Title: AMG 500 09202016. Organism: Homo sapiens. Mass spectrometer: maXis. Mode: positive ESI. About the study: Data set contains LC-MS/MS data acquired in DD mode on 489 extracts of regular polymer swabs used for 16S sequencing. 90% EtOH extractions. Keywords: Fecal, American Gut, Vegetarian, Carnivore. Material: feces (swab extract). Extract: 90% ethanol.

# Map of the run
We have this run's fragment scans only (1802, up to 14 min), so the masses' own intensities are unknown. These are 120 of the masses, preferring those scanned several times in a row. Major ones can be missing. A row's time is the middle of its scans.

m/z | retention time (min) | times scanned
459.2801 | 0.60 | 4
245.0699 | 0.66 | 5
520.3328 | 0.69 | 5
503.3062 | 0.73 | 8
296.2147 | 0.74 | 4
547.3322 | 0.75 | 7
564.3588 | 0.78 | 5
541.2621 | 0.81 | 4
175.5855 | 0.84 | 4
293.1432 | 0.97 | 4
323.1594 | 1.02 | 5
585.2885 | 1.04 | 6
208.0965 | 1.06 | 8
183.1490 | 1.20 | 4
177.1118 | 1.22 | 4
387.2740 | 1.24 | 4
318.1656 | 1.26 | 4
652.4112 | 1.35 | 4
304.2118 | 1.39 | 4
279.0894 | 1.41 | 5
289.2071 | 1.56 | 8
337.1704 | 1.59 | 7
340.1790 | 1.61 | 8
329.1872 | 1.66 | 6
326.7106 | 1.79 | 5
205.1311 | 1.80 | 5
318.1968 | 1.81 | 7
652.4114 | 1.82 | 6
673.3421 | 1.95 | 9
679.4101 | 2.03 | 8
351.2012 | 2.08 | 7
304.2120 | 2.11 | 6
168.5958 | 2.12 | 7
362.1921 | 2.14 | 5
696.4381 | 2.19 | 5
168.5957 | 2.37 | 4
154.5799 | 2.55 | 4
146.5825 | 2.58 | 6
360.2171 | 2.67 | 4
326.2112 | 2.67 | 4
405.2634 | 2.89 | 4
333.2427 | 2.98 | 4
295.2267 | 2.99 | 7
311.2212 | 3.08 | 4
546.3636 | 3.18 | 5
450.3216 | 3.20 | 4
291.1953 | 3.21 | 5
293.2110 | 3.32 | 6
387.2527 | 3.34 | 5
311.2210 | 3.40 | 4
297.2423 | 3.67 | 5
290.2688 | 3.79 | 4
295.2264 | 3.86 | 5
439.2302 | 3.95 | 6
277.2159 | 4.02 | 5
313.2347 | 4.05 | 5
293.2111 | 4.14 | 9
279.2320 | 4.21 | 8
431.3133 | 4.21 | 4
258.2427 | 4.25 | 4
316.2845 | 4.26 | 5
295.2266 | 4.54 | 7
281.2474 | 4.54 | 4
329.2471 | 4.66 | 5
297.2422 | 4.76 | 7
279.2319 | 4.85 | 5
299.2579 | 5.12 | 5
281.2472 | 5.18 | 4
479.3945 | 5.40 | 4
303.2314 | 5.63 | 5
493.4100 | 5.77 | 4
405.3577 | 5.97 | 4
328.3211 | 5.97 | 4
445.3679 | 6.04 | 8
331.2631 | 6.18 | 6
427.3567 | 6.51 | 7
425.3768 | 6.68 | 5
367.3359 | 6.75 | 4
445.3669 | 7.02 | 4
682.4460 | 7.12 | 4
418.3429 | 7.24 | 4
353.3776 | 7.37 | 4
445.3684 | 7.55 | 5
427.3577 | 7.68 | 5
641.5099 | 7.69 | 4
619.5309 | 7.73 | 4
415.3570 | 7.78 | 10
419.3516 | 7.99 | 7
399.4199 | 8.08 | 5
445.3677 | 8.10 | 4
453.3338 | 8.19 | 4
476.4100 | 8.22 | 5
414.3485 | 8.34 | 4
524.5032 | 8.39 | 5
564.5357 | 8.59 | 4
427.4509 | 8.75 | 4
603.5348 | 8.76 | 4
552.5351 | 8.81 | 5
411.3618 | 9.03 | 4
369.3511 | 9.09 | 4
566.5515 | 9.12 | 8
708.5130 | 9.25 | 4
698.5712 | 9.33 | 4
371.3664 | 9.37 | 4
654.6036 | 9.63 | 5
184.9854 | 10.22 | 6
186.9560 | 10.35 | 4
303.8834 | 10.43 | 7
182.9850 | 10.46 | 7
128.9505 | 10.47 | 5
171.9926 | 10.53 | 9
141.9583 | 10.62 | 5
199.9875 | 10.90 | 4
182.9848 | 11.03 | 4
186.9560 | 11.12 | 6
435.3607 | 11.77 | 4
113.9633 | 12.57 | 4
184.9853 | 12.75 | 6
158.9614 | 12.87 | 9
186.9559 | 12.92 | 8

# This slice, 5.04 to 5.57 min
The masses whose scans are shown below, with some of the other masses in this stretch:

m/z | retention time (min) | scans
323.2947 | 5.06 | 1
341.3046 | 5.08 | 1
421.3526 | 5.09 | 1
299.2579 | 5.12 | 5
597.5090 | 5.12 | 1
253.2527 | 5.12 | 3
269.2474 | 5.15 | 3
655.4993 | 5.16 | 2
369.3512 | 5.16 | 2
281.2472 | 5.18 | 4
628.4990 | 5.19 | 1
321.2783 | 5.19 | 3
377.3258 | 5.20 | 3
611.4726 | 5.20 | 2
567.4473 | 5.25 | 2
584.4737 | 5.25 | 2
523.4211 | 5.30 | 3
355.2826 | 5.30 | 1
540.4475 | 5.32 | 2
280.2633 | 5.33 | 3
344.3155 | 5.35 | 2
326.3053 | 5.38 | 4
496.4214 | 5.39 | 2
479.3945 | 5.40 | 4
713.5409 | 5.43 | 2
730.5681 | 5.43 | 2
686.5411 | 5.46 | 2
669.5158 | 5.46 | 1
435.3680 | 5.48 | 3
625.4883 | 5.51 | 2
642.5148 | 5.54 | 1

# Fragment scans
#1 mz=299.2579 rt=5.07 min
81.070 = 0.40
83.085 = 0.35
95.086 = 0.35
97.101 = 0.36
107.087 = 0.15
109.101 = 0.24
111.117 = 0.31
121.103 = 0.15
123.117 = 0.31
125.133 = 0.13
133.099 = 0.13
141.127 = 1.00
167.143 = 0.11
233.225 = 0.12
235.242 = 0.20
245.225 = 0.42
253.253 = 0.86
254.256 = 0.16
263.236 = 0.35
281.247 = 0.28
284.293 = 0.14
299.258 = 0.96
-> Ion formula C18H35O3+; adduct and structure open. Confidence 1.00.

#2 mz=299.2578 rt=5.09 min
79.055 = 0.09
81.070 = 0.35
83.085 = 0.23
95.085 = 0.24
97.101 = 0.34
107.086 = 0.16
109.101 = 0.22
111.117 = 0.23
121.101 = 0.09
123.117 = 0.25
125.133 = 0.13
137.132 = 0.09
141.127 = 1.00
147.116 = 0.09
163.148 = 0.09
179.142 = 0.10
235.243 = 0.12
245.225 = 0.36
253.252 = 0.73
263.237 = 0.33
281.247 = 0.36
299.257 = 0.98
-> Ion formula C18H35O3+; adduct and structure open. Confidence 1.00. Likely class: Fatty Acyls.

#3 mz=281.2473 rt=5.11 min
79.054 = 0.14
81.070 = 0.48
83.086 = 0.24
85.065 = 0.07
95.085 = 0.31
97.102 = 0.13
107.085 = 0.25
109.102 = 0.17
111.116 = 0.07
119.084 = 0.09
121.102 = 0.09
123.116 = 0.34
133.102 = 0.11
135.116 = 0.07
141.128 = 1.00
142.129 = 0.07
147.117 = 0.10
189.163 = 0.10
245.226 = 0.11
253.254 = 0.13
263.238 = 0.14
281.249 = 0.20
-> Ion formula C18H33O2+; adduct and structure open. Confidence 1.00.

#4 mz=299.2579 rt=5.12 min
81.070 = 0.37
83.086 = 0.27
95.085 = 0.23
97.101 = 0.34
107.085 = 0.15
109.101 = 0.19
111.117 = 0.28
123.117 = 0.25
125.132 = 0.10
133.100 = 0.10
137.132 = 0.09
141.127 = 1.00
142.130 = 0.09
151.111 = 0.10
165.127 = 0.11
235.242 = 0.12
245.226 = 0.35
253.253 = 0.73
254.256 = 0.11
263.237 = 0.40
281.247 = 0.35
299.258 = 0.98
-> Ion formula C18H35O3+; adduct and structure open. Confidence 1.00. Likely class: Fatty Acyls.

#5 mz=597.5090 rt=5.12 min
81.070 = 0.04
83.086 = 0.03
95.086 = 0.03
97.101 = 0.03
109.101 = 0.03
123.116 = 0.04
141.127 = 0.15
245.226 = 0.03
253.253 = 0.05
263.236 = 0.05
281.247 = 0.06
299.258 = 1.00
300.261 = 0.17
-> Ion formula C36H69O6+; adduct and structure open. Confidence 1.00. Likely class: Fatty Acyls.

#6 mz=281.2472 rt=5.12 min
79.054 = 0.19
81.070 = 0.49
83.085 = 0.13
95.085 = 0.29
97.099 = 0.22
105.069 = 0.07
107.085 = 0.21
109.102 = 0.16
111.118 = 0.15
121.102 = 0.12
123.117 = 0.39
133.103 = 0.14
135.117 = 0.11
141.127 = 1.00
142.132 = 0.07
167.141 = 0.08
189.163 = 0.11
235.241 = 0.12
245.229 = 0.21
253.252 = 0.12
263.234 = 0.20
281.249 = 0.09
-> Ion formula C18H33O2+; adduct and structure open. Confidence 1.00.

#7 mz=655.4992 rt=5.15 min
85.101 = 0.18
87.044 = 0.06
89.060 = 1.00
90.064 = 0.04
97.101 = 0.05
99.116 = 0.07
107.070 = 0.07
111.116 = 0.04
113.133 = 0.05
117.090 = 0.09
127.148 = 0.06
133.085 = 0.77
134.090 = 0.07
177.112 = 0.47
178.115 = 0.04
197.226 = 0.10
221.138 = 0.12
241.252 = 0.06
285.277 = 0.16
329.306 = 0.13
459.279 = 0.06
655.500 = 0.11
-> Ion C34H71O11+, likely [M+H]+ of C34H70O11; structure open. Confidence 0.96.
Candidates for C34H70O11 [M+H]+, with the chance of each: CCCCCCCCCCCCCCOCCOCCOCCOCCOCCOCCOCCOCCOCCOCCO: 47%; something else: 53%

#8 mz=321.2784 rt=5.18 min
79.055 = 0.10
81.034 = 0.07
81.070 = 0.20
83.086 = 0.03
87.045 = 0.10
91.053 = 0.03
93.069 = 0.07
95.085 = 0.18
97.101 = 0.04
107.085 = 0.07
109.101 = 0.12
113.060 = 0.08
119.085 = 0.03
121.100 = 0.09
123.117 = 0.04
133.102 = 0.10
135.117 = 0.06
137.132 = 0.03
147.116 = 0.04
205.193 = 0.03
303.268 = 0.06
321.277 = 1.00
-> Ion formula C21H37O2+; adduct and structure open. Confidence 1.00.

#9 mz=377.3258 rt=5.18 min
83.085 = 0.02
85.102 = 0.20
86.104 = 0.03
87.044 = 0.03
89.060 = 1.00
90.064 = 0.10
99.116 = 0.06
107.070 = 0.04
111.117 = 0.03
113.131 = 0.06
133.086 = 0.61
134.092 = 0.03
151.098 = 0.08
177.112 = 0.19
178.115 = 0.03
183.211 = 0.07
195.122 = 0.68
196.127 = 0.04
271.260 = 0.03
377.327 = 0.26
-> Ion C21H45O5+, likely [M+H]+ of C21H44O5; structure open. Confidence 0.99.
Candidates for C21H44O5 [M+H]+, with the chance of each: 2-[2-[2-(2-tridecoxyethoxy)ethoxy]ethoxy]ethanol, CCCCCCCCCCCCCOCCOCCOCCOCCO: 43%; 2-[2-[2-[2-(11-methyldodecoxy)ethoxy]ethoxy]ethoxy]ethanol, CC(C)CCCCCCCCCCOCCOCCOCCOCCO: 5%; something else: 52%

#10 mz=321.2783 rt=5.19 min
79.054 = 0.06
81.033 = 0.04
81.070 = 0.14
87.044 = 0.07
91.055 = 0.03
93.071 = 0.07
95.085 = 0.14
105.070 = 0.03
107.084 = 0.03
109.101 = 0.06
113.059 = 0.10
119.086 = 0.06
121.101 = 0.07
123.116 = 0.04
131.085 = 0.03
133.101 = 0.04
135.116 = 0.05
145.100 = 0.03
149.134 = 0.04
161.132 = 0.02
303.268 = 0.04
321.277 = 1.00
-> Ion formula C21H37O2+; adduct and structure open. Confidence 1.00.

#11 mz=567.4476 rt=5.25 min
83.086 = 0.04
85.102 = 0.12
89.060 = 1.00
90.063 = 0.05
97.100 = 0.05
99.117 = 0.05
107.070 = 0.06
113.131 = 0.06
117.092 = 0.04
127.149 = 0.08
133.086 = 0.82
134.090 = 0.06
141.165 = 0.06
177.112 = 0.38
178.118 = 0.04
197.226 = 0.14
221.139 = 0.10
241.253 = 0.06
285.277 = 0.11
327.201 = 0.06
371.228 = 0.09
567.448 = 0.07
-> Ion C30H63O9+, likely [M+H]+ of C30H62O9; structure open. Confidence 0.95. Likely class: Organooxygen compounds.
Candidates for C30H62O9 [M+H]+, with the chance of each: CCCCCCCCCCCCCCOCCOCCOCCOCCOCCOCCOCCOCCO: 49%; something else: 51%

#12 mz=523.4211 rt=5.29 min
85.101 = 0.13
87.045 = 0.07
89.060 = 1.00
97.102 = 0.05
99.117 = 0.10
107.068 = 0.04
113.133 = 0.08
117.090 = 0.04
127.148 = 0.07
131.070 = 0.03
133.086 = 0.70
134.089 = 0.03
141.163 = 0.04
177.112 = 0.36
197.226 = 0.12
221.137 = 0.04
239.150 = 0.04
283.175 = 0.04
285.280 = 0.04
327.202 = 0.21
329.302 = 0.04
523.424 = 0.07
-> Ion C28H59O8+, likely [M+H]+ of C28H58O8; structure open. Confidence 0.95. Likely class: Organooxygen compounds.
Candidates for C28H58O8 [M+H]+, with the chance of each: CCCCCCCCCCCCCCOCCOCCOCCOCCOCCOCCOCCO: 45%; something else: 55%

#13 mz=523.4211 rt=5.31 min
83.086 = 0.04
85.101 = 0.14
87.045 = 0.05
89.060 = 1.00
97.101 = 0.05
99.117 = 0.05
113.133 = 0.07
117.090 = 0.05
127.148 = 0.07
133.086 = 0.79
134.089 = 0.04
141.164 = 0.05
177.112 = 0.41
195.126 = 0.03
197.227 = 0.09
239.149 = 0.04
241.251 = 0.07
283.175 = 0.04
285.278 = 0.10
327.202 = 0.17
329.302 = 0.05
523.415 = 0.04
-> Ion C28H59O8+, likely [M+H]+ of C28H58O8; structure open. Confidence 0.95. Likely class: Organooxygen compounds.
Candidates for C28H58O8 [M+H]+, with the chance of each: CCCCCCCCCCCCCCOCCOCCOCCOCCOCCOCCOCCO: 45%; something else: 55%

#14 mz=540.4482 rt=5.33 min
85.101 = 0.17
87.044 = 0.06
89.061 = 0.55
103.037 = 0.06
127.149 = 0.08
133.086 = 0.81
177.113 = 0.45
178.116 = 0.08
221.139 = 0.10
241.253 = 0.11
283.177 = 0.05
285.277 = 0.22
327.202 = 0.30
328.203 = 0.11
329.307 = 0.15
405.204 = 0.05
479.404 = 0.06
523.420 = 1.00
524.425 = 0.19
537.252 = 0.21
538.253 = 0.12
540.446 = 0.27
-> Comes out with scan 12, and together they fit one molecule, C28H58O8, as [M+H]+ there and [M+NH4]+ here. So this ion is probably C28H62NO8+.
Candidates for C28H58O8 [M+NH4]+, with the chance of each: CCCCCCCCCCCCCCOCCOCCOCCOCCOCCOCCOCCO: 52%; something else: 48%

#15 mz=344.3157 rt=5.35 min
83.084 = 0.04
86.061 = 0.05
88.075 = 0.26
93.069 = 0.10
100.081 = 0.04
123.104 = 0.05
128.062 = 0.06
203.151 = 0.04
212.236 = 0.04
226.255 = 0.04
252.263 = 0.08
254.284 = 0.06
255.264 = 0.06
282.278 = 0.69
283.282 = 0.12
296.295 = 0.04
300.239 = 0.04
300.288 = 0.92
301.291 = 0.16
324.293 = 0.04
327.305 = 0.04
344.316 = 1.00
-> Ion formula C20H42NO3+; adduct and structure open. Confidence 1.00.
Candidates for C20H41NO3 [M+H]+, with the chance of each: 4-(hydroxymethyl)-2-methyl-6-tetradecyl-1,3-oxazinan-5-ol, CCCCCCCCCCCCCCC1OC(C)NC(CO)C1O: 10%; something else: 90%

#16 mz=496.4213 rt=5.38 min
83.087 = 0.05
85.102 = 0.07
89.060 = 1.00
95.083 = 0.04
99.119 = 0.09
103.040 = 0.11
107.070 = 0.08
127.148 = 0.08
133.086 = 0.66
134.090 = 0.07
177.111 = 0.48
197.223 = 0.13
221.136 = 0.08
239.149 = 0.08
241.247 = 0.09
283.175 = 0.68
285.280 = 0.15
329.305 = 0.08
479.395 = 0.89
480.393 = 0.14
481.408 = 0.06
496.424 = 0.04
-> Tentatively 3,6,9,12,15,18-Hexaoxadotriacontan-1-ol, CCCCCCCCCCCCCCOCCOCCOCCOCCOCCOCCO or a related isomer (C26H54O7, [M+NH4]+). Confidence 0.65. Likely class: Organooxygen compounds.

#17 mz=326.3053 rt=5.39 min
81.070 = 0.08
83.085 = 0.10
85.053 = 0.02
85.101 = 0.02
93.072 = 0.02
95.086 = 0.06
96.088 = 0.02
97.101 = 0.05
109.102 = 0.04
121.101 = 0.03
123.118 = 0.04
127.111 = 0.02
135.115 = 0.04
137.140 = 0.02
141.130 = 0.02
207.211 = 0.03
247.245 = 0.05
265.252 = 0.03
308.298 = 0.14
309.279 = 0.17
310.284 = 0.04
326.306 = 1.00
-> Ion formula C20H40NO2+; adduct and structure open. Confidence 1.00. Likely class: Organonitrogen compounds.

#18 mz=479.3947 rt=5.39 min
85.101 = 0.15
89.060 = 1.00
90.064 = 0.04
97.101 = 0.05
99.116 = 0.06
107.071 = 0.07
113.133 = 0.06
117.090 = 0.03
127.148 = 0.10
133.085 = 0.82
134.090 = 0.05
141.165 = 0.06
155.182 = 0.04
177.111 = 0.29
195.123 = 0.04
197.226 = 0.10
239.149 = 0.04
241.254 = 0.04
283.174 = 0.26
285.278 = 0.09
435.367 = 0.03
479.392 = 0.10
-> Elutes with scan 16, and the two masses fit one molecule, C26H54O7, as [M+NH4]+ there and [M+H]+ here. The ion is then C26H55O7+.
Candidates for C26H54O7 [M+H]+, with the chance of each: 3,6,9,12,15,18-Hexaoxadotriacontan-1-ol, CCCCCCCCCCCCCCOCCOCCOCCOCCOCCOCCO: 47%; something else: 53%

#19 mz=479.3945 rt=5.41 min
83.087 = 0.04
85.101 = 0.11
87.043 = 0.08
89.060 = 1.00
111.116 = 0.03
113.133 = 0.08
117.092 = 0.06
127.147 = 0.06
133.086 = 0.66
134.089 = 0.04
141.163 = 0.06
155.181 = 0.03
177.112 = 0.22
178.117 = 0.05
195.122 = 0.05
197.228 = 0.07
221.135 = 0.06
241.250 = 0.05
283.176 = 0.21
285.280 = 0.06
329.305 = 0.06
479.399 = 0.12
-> Elutes with scan 16, and together they fit one molecule, C26H54O7, as [M+NH4]+ there and [M+H]+ here. The ion is then C26H55O7+.
Candidates for C26H54O7 [M+H]+, with the chance of each: 3,6,9,12,15,18-Hexaoxadotriacontan-1-ol, CCCCCCCCCCCCCCOCCOCCOCCOCCOCCOCCO: 47%; something else: 53%

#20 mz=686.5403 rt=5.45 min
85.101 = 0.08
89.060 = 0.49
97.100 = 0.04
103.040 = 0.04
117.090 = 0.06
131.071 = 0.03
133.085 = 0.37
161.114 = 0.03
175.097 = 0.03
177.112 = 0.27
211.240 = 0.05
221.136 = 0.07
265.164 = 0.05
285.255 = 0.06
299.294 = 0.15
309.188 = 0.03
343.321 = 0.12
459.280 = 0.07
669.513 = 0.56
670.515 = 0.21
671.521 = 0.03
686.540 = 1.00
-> Tentatively CCCCCCCCCCCCCCCOCCOCCOCCOCCOCCOCCOCCOCCOCCOCCO or a related isomer (C35H72O11, [M+NH4]+). Confidence 0.57. Likely class: Organooxygen compounds.

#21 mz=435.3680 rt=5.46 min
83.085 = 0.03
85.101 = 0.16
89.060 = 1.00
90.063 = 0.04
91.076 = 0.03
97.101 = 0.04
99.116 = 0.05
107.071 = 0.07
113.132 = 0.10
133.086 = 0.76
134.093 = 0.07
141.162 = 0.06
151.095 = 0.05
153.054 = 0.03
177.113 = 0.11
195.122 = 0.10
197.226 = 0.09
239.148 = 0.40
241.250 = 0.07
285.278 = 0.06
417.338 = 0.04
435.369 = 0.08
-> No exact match. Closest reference: Laureth-5, CCCCCCCCCCCCOCCOCCOCCOCCOCCO ([M+H]+ 407.3367), shifted by +28.0313 (+C2H4). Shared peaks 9, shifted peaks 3. That gives C24H50O6 ([M+H]+). Likely change: C2H4 more (chain two carbons longer, or two methyls). The link is tentative.

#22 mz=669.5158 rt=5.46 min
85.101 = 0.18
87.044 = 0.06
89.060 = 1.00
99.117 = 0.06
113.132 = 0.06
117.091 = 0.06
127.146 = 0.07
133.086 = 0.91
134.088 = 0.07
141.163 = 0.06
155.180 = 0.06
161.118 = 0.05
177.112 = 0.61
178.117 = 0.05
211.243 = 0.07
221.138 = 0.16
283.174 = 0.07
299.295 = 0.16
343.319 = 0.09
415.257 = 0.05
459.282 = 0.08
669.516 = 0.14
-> Appears at about the same time as scan 20, and together they fit one molecule, C35H72O11, as [M+NH4]+ there and [M+H]+ here. Tentatively CCCCCCCCCCCCCCCOCCOCCOCCOCCOCCOCCOCCOCCOCCOCCO or a related isomer (C35H72O11, [M+H]+). Confidence 0.51. Likely class: Organooxygen compounds.
Candidates for C35H72O11 [M+H]+, with the chance of each: CCCCCCCCCCCCCCCOCCOCCOCCOCCOCCOCCOCCOCCOCCOCCO: 38%; something else: 62%

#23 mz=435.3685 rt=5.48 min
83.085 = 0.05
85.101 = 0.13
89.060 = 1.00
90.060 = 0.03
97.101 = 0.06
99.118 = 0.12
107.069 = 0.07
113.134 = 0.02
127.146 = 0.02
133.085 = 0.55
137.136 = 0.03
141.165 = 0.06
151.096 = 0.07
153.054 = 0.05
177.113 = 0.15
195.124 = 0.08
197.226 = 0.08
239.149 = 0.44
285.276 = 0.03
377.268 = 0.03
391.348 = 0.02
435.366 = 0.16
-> Ion C24H51O6+, likely [M+H]+ of C24H50O6; structure open. Confidence 0.98.
Candidates for C24H50O6 [M+H]+, with the chance of each: CCCCCCCCCCCCCCOCCOCCOCCOCCOCCO: 47%; something else: 53%

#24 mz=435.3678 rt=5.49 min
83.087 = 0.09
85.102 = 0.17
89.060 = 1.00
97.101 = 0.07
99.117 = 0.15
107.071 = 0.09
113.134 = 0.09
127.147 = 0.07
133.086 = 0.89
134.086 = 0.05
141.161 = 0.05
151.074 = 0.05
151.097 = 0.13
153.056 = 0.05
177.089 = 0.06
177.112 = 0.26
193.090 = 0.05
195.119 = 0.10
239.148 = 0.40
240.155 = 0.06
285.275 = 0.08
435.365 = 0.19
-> Ion C24H51O6+, likely [M+H]+ of C24H50O6; structure open. Confidence 0.97.
Candidates for C24H50O6 [M+H]+, with the chance of each: CCCCCCCCCCCCCCOCCOCCOCCOCCOCCO: 47%; something else: 53%

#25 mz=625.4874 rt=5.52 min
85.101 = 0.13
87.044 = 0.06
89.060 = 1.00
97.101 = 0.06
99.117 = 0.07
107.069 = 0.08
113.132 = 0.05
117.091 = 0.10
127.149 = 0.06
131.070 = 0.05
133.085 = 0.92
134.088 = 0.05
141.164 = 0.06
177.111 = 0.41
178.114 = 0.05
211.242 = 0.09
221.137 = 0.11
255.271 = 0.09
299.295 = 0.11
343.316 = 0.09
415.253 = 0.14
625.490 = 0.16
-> Tentatively CCCCCCCCCCCCCCCOCCOCCOCCOCCOCCOCCOCCOCCOCCO or a related isomer (C33H68O10, [M+H]+). Confidence 0.51. Likely class: Organooxygen compounds.
Candidates for C33H68O10 [M+H]+, with the chance of each: CCCCCCCCCCCCCCCOCCOCCOCCOCCOCCOCCOCCOCCOCCO: 37%; something else: 63%

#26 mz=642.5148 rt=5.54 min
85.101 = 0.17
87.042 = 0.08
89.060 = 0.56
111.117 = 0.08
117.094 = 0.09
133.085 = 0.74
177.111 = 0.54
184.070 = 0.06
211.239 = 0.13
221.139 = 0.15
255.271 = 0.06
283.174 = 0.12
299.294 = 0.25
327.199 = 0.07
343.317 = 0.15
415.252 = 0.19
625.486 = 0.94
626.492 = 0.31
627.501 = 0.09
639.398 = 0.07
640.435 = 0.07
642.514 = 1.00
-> Elutes with scan 25, and together they fit one molecule, C33H68O10, as [M+H]+ there and [M+NH4]+ here. That would make the ion C33H72NO10+.
Candidates for C33H68O10 [M+NH4]+, with the chance of each: CCCCCCCCCCCCCCCOCCOCCOCCOCCOCCOCCOCCOCCOCCO: 51%; something else: 49%

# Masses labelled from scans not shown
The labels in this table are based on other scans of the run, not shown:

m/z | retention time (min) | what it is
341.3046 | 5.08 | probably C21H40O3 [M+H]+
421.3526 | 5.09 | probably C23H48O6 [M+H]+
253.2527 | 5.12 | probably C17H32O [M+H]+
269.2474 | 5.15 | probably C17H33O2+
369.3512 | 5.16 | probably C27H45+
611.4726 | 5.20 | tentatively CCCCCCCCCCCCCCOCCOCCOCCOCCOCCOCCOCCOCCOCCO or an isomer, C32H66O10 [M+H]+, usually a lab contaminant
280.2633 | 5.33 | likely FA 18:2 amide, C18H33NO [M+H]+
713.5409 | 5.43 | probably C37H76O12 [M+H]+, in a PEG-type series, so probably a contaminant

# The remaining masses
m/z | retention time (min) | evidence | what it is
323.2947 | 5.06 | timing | probably [M+H-H2O]+ of the molecule that gives 341.3046 (C21H40O3)
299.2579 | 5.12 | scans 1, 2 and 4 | C18H35O3+
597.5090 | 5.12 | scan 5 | C36H69O6+
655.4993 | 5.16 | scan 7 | probably C34H70O11 [M+H]+, in a PEG-type series, so probably a contaminant
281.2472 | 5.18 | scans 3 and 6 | C18H33O2+
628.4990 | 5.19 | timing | probably [M+NH4]+ of the molecule that gives 611.4726 (tentatively CCCCCCCCCCCCCCOCCOCCOCCOCCOCCOCCOCCOCCOCCO or an isomer), usually a lab contaminant
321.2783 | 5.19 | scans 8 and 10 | C21H37O2+
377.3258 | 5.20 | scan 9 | probably C21H44O5 [M+H]+
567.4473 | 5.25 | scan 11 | probably C30H62O9 [M+H]+, in a PEG-type series, so probably a contaminant
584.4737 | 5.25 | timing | probably [M+NH4]+ of the molecule that gives 567.4473 (C30H62O9), in a PEG-type series, so probably a contaminant
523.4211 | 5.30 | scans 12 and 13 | probably C28H58O8 [M+H]+, in a PEG-type series, so probably a contaminant
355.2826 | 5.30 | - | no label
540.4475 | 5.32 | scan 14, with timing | probably [M+NH4]+ of the molecule that gives 523.4211 (C28H58O8), in a PEG-type series, so probably a contaminant
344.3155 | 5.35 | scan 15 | C20H42NO3+
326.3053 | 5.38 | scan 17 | C20H40NO2+
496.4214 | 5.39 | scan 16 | tentatively 3,6,9,12,15,18-Hexaoxadotriacontan-1-ol or an isomer, C26H54O7 [M+NH4]+, usually a lab contaminant
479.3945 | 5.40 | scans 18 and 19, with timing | probably [M+H]+ of the molecule that gives 496.4214 (tentatively 3,6,9,12,15,18-Hexaoxadotriacontan-1-ol or an isomer), usually a lab contaminant
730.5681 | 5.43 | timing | probably [M+NH4]+ of the molecule that gives 713.5409 (C37H76O12), in a PEG-type series, so probably a contaminant
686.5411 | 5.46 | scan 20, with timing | probably [M+NH4]+ of the molecule that gives 669.5158 (C35H72O11), usually a lab contaminant
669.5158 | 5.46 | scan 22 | tentatively CCCCCCCCCCCCCCCOCCOCCOCCOCCOCCOCCOCCOCCOCCOCCO or an isomer, C35H72O11 [M+H]+, usually a lab contaminant
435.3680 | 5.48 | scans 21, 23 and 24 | probably C24H50O6 [M+H]+, in a PEG-type series, so probably a contaminant
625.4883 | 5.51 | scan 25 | tentatively CCCCCCCCCCCCCCCOCCOCCOCCOCCOCCOCCOCCOCCOCCO or an isomer, C33H68O10 [M+H]+, usually a lab contaminant
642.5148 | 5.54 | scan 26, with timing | probably [M+NH4]+ of the molecule that gives 625.4883 (tentatively CCCCCCCCCCCCCCCOCCOCCOCCOCCOCCOCCOCCOCCOCCO or an isomer), usually a lab contaminant

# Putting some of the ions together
- At 5.08 min, 2 masses probably come from one molecule, C21H40O3: 341.3046 [M+H]+ and 323.2947 [M+H-H2O]+.
- At 5.20 min, 2 masses probably come from one molecule, tentatively CCCCCCCCCCCCCCOCCOCCOCCOCCOCCOCCOCCOCCOCCO or an isomer (C32H66O10), usually a lab contaminant: 611.4726 [M+H]+ and 628.4990 [M+NH4]+.
- At 5.25 min, 2 masses probably come from one molecule, C30H62O9, in a PEG-type series, so probably a contaminant: 567.4473 [M+H]+ and 584.4737 [M+NH4]+.
- At 5.30 min, 2 masses probably come from one molecule, C28H58O8, in a PEG-type series, so probably a contaminant: 523.4211 [M+H]+ and 540.4475 [M+NH4]+.
- At 5.39 min, 2 masses probably come from one molecule, tentatively 3,6,9,12,15,18-Hexaoxadotriacontan-1-ol or an isomer (C26H54O7), usually a lab contaminant: 496.4214 [M+NH4]+ and 479.3945 [M+H]+.
- At 5.43 min, 2 masses probably come from one molecule, C37H76O12, in a PEG-type series, so probably a contaminant: 713.5409 [M+H]+ and 730.5681 [M+NH4]+.
- At 5.46 min, 2 masses probably come from one molecule, tentatively CCCCCCCCCCCCCCCOCCOCCOCCOCCOCCOCCOCCOCCOCCOCCO or an isomer (C35H72O11), usually a lab contaminant: 669.5158 [M+H]+ and 686.5411 [M+NH4]+.
- At 5.51 min, 2 masses probably come from one molecule, tentatively CCCCCCCCCCCCCCCOCCOCCOCCOCCOCCOCCOCCOCCOCCO or an isomer (C33H68O10), usually a lab contaminant: 625.4883 [M+H]+ and 642.5148 [M+NH4]+.